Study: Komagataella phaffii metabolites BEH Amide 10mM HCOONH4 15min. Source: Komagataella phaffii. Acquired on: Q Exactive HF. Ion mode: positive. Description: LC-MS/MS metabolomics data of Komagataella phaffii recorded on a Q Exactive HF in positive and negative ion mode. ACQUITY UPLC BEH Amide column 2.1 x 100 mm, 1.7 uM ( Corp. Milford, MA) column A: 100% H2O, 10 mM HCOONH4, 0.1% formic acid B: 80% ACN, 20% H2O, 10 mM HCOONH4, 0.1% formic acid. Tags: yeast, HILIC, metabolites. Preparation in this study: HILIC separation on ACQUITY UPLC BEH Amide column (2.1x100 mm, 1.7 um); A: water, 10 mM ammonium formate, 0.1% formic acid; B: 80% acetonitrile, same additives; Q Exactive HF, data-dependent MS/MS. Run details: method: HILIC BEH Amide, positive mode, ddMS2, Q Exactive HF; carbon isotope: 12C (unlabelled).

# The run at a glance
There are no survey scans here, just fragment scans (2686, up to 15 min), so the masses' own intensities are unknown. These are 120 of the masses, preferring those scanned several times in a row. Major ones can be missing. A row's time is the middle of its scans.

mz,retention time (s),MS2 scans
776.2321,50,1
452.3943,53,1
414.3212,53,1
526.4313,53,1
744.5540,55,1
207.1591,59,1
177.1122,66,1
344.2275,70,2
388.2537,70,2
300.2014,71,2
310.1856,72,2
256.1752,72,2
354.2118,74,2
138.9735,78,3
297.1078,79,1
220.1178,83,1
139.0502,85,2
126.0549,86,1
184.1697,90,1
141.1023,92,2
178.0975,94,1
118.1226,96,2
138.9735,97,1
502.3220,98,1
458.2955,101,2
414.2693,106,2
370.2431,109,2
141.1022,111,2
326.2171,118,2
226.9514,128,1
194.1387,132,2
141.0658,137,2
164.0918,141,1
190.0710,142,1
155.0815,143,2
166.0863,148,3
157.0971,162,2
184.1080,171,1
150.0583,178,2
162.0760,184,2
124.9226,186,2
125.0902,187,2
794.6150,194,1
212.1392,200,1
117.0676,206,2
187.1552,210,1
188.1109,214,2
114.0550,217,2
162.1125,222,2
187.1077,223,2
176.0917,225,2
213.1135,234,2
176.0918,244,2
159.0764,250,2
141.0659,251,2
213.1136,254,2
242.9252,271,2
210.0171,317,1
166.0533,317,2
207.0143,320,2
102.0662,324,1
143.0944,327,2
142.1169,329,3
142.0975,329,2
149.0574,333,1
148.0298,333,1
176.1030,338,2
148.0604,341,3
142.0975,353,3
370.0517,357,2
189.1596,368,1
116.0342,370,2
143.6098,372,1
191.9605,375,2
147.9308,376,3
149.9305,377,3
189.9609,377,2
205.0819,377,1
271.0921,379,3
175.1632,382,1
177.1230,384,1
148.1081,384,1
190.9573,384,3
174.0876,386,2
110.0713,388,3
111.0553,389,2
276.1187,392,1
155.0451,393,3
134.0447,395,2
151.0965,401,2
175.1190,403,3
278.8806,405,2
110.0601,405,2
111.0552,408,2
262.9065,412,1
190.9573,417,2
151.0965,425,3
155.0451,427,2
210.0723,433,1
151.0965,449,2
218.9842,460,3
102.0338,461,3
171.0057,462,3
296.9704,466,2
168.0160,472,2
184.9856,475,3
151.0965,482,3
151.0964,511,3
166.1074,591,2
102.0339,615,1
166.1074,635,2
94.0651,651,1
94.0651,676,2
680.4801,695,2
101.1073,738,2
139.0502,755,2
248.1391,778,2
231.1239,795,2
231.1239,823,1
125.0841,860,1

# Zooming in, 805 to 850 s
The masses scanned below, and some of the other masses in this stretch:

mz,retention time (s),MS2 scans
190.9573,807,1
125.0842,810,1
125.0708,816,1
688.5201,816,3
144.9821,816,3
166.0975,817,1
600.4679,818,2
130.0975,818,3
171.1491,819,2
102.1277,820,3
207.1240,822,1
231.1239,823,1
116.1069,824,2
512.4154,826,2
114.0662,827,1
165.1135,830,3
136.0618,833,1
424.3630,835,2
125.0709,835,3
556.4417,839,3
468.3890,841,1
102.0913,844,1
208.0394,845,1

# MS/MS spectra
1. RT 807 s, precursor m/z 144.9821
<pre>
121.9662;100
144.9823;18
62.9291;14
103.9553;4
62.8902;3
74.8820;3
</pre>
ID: Reads as inorganic or metal-containing ion. A better scan would help confirm this.

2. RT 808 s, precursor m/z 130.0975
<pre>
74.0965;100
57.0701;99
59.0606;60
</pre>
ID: Composition C5H12N3O+; not identified further.
Peak formulas, by exact mass:
74.0965: C4H12N+ (CN2O lost)
59.0606: C2H7N2+ (C3H5NO lost)
57.0701: C4H9+ (CH3N3O lost)

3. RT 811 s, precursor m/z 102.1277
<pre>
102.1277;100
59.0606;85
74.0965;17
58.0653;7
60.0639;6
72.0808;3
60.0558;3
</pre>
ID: C6H16N+; most likely C6H15N as [M+H]+. No structure assigned.

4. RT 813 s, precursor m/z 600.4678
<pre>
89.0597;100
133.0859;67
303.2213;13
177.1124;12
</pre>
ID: [M+NH4]+ of C30H62O10: Polidocanol, CCCCCCCCCCCCOCCOCCOCCOCCOCCOCCOCCOCCOCCO, or an isomer much like it. Class: Organooxygen compounds.
Peak formulas, by exact mass:
177.1124: C8H17O4+
133.0859: C6H13O3+
89.0597: C4H9O2+
Possible structures for C30H62O10 [M+NH4]+ (probability):
Polidocanol, CCCCCCCCCCCCOCCOCCOCCOCCOCCOCCOCCOCCOCCO, p=0.43
something else, p=0.57

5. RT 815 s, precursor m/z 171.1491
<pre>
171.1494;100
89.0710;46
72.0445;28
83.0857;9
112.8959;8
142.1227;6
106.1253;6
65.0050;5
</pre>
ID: C9H19N2O+; most likely C9H18N2O as [M+H]+. No structure assigned.
Peak formulas, by exact mass:
171.1494: precursor
142.1227: C8H16NO+ (CH3N lost)
89.0710: C3H9N2O+ (C6H10 lost)
83.0857: C6H11+ (C3H8N2O lost)
72.0445: C3H6NO+ (C6H13N lost)
Possible structures for C9H18N2O [M+H]+ (probability):
3-Cyclohexyl-1,1-dimethylurea, CN(C)C(=O)NC1CCCCC1, p=0.14
something else, p=0.86

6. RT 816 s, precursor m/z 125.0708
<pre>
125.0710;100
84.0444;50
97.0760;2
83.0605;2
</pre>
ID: Composition C6H9N2O+; not identified further.
Peak formulas, by exact mass:
125.0710: precursor
84.0444: C4H6NO+ (C2H3N lost)

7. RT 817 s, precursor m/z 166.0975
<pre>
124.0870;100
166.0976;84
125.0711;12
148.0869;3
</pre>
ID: C8H12N3O+; most likely C8H11N3O as [M+H]+. No structure assigned. Class: Organonitrogen compounds.
Peak formulas, by exact mass:
166.0976: precursor
125.0711: C6H9N2O+ (C2H3N lost)
124.0870: C6H10N3+ (C2H2O lost)
Possible structures for C8H11N3O [M+H]+ (probability):
N-(4,6-dimethylpyrimidin-2-yl)acetamide, CC(=O)Nc1nc(C)cc(C)n1, p=0.05
N-(2,5-dimethylpyrimidin-4-yl)acetamide, CC(=O)Nc1nc(C)ncc1C (in silico), p=0.05
something else, p=0.90

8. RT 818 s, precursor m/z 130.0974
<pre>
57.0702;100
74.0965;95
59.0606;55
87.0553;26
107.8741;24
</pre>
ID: C5H12N3O+; most likely C5H11N3O as [M+H]+. No structure assigned.
Peak formulas, by exact mass:
87.0553: C3H7N2O+ (C2H5N lost)
74.0965: C4H12N+ (CN2O lost)
59.0606: C2H7N2+ (C3H5NO lost)
57.0702: C4H9+ (CH3N3O lost)

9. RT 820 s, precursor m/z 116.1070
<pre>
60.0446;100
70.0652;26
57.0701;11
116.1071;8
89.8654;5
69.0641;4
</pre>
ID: Composition C6H14NO+; not identified further. Class: Carboxylic acids and derivatives.
Peak formulas, by exact mass:
116.1071: precursor
70.0652: C4H8N+ (C2H6O lost)
60.0446: C2H6NO+ (C4H8 lost)
57.0701: C4H9+ (C2H5NO lost)

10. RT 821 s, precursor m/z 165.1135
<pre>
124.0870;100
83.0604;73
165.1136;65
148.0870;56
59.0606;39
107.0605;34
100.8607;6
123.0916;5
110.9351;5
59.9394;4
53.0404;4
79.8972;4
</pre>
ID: Composition C8H13N4+; not identified further.
Peak formulas, by exact mass:
165.1136: precursor
148.0870: C8H10N3+ (NH3 lost)
124.0870: C6H10N3+ (C2H3N lost)
123.0916: C7H11N2+ (CH2N2 lost)
107.0605: C6H7N2+ (C2H6N2 lost)
83.0604: C4H7N2+ (C4H6N2 lost)
59.0606: C2H7N2+

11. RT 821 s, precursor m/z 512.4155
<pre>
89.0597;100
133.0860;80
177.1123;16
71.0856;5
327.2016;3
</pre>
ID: C26H58NO8+; most likely C26H54O8 as [M+NH4]+. No structure assigned.
Peak formulas, by exact mass:
177.1123: C8H17O4+
133.0860: C6H13O3+
89.0597: C4H9O2+
71.0856: C5H11+
Possible structures for C26H54O8 [M+NH4]+ (probability):
Dodecylheptaglycol, CCCCCCCCCCCCOCCOCCOCCOCCOCCOCCOCCO, p=0.16
CCCCCCCCCCC(C)OCCOCCOCCOCCOCCOCCOCCO (in silico), p=0.04
something else, p=0.80

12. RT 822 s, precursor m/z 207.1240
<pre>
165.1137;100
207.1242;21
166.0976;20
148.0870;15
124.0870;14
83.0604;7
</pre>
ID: C10H15N4O+; most likely C10H14N4O as [M+H]+. No structure assigned.
Peak formulas, by exact mass:
207.1242: precursor
166.0976: C8H12N3O+ (C2H3N lost)
165.1137: C8H13N4+ (C2H2O lost)
148.0870: C8H10N3+ (C2H5NO lost)
124.0870: C6H10N3+ (C4H5NO lost)
83.0604: C4H7N2+

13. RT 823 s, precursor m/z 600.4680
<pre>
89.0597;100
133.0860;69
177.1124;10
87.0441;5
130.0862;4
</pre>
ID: [M+NH4]+ of C30H62O10: Polidocanol, CCCCCCCCCCCCOCCOCCOCCOCCOCCOCCOCCOCCOCCO, or an isomer much like it. Class: Organooxygen compounds.
Peak formulas, by exact mass:
177.1124: C8H17O4+
133.0860: C6H13O3+
89.0597: C4H9O2+
87.0441: C4H7O2+
Possible structures for C30H62O10 [M+NH4]+ (probability):
Polidocanol, CCCCCCCCCCCCOCCOCCOCCOCCOCCOCCOCCOCCOCCO, p=0.42
something else, p=0.58

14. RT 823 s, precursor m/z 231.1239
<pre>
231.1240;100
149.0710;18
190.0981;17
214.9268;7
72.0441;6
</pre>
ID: Ion formula probably C12H15N4O+.
Peak formulas, by exact mass:
231.1240: precursor
190.0981: C10H12N3O+ (C2H3N lost)
149.0710: C8H9N2O+ (C4H6N2 lost)
72.0441: C3H6NO+

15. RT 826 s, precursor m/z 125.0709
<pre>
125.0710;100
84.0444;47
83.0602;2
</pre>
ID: Composition C6H9N2O+; not identified further.
Peak formulas, by exact mass:
125.0710: precursor
84.0444: C4H6NO+ (C2H3N lost)
83.0602: C4H7N2+ (C2H2O lost)

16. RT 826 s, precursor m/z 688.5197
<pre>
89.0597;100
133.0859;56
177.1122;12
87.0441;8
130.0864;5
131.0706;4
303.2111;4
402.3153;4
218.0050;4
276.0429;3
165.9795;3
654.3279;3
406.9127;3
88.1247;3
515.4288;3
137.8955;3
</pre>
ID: C34H74NO12+; most likely C34H70O12 as [M+NH4]+. No structure assigned. Class: Organooxygen compounds.
Peak formulas, by exact mass:
177.1122: C8H17O4+
133.0859: C6H13O3+
89.0597: C4H9O2+
87.0441: C4H7O2+
Possible structures for C34H70O12 [M+NH4]+ (probability):
CCCCCCCCCCCCOCCOCCOCCOCCOCCOCCOCCOCCOCCOCCOCCO, p=0.19
CCCCCCCCCCC(C)OCCOCCOCCOCCOCCOCCOCCOCCOCCOCCOCCO (in silico), p=0.04
something else, p=0.77

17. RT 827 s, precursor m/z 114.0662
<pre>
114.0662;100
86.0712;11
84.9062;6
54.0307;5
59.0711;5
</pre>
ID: C4H8N3O+; most likely C4H7N3O as [M+H]+. No structure assigned.

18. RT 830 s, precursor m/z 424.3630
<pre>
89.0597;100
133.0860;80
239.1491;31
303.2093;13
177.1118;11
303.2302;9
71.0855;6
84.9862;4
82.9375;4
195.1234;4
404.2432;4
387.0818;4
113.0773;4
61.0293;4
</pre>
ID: [M+NH4]+ of C22H46O6; probably Laureth-5, CCCCCCCCCCCCOCCOCCOCCOCCOCCO or a near isomer. Class: Organooxygen compounds.
Peak formulas, by exact mass:
239.1491: C10H23O6+
71.0855: C5H11+
Possible structures for C22H46O6 [M+NH4]+ (probability):
Laureth-5, CCCCCCCCCCCCOCCOCCOCCOCCOCCO, p=0.34
CCCCCCCCCCC(C)OCCOCCOCCOCCOCCO, p=0.06
something else, p=0.60

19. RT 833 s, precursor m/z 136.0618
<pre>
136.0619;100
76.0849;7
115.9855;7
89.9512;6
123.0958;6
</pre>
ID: Ion formula probably C5H6N5+.

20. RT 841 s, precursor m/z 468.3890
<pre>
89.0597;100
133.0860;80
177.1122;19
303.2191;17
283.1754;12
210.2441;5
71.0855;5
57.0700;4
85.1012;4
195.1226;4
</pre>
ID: Tentatively Hexaethylene glycol monododecyl ether, CCCCCCCCCCCCOCCOCCOCCOCCOCCOCCO or a related isomer (C24H50O7, [M+NH4]+). Class: Organooxygen compounds.
Peak formulas, by exact mass:
283.1754: C12H27O7+
71.0855: C5H11+
57.0700: C4H9+
Possible structures for C24H50O7 [M+NH4]+ (probability):
Hexaethylene glycol monododecyl ether, CCCCCCCCCCCCOCCOCCOCCOCCOCCOCCO, p=0.33
something else, p=0.67

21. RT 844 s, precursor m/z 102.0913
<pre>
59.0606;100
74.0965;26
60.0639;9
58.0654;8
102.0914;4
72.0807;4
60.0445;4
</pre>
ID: Composition C5H12NO+; not identified further.

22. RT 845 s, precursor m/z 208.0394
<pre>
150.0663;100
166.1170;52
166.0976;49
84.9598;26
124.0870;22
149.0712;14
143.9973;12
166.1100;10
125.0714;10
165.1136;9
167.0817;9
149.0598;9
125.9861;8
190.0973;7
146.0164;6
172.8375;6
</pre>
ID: Formula: undetermined. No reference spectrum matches.

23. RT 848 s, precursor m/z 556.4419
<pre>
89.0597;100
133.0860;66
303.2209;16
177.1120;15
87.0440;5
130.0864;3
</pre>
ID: Tentatively Octaethylene glycol monododecyl ether, CCCCCCCCCCCCOCCOCCOCCOCCOCCOCCOCCOCCO or a related isomer (C28H58O9, [M+NH4]+). Class: Organooxygen compounds.
Peak formulas, by exact mass:
177.1120: C8H17O4+
133.0860: C6H13O3+
89.0597: C4H9O2+
87.0440: C4H7O2+
Possible structures for C28H58O9 [M+NH4]+ (probability):
Octaethylene glycol monododecyl ether, CCCCCCCCCCCCOCCOCCOCCOCCOCCOCCOCCOCCO, p=0.41
something else, p=0.59

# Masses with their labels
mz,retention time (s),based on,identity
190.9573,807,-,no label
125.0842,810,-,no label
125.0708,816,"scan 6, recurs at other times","C6H9N2O+ (perhaps background, or a peak's tail)"
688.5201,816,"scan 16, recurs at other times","probably C34H70O12 [M+NH4]+ (perhaps background, or a peak's tail)"
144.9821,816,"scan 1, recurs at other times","probably an inorganic or metal-containing ion (perhaps background, or a peak's tail)"
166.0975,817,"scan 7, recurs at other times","probably C8H11N3O [M+H]+ (perhaps background, or a peak's tail)"
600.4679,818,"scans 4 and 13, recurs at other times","Polidocanol or an isomer, C30H62O10 [M+NH4]+, usually a lab contaminant (perhaps background, or a peak's tail)"
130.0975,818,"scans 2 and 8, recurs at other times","probably C5H11N3O [M+H]+ (perhaps background, or a peak's tail)"
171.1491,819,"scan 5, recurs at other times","probably C9H18N2O [M+H]+ (perhaps background, or a peak's tail)"
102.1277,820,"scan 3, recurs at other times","probably C6H15N [M+H]+ (perhaps background, or a peak's tail)"
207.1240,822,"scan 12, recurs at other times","probably C10H14N4O [M+H]+ (perhaps background, or a peak's tail)"
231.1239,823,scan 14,tentatively C12H15N4O+
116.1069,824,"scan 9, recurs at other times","C6H14NO+ (perhaps background, or a peak's tail)"
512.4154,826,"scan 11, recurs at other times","probably C26H54O8 [M+NH4]+ (perhaps background, or a peak's tail)"
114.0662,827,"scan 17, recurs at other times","probably C4H7N3O [M+H]+ (perhaps background, or a peak's tail)"
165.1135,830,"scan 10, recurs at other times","C8H13N4+ (perhaps background, or a peak's tail)"
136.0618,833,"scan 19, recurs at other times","tentatively C5H6N5+ (perhaps background, or a peak's tail)"
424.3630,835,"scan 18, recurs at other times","likely Laureth-5 or an isomer, C22H46O6 [M+NH4]+, usually a lab contaminant (perhaps background, or a peak's tail)"
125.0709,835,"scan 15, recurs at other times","C6H9N2O+ (perhaps background, or a peak's tail)"
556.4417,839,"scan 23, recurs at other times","tentatively Octaethylene glycol monododecyl ether or an isomer, C28H58O9 [M+NH4]+, usually a lab contaminant (perhaps background, or a peak's tail)"
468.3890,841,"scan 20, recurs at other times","tentatively Hexaethylene glycol monododecyl ether or an isomer, C24H50O7 [M+NH4]+, usually a lab contaminant (perhaps background, or a peak's tail)"
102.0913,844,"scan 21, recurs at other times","probably C5H12NO+ (perhaps background, or a peak's tail)"
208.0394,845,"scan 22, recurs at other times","no label (perhaps background, or a peak's tail)"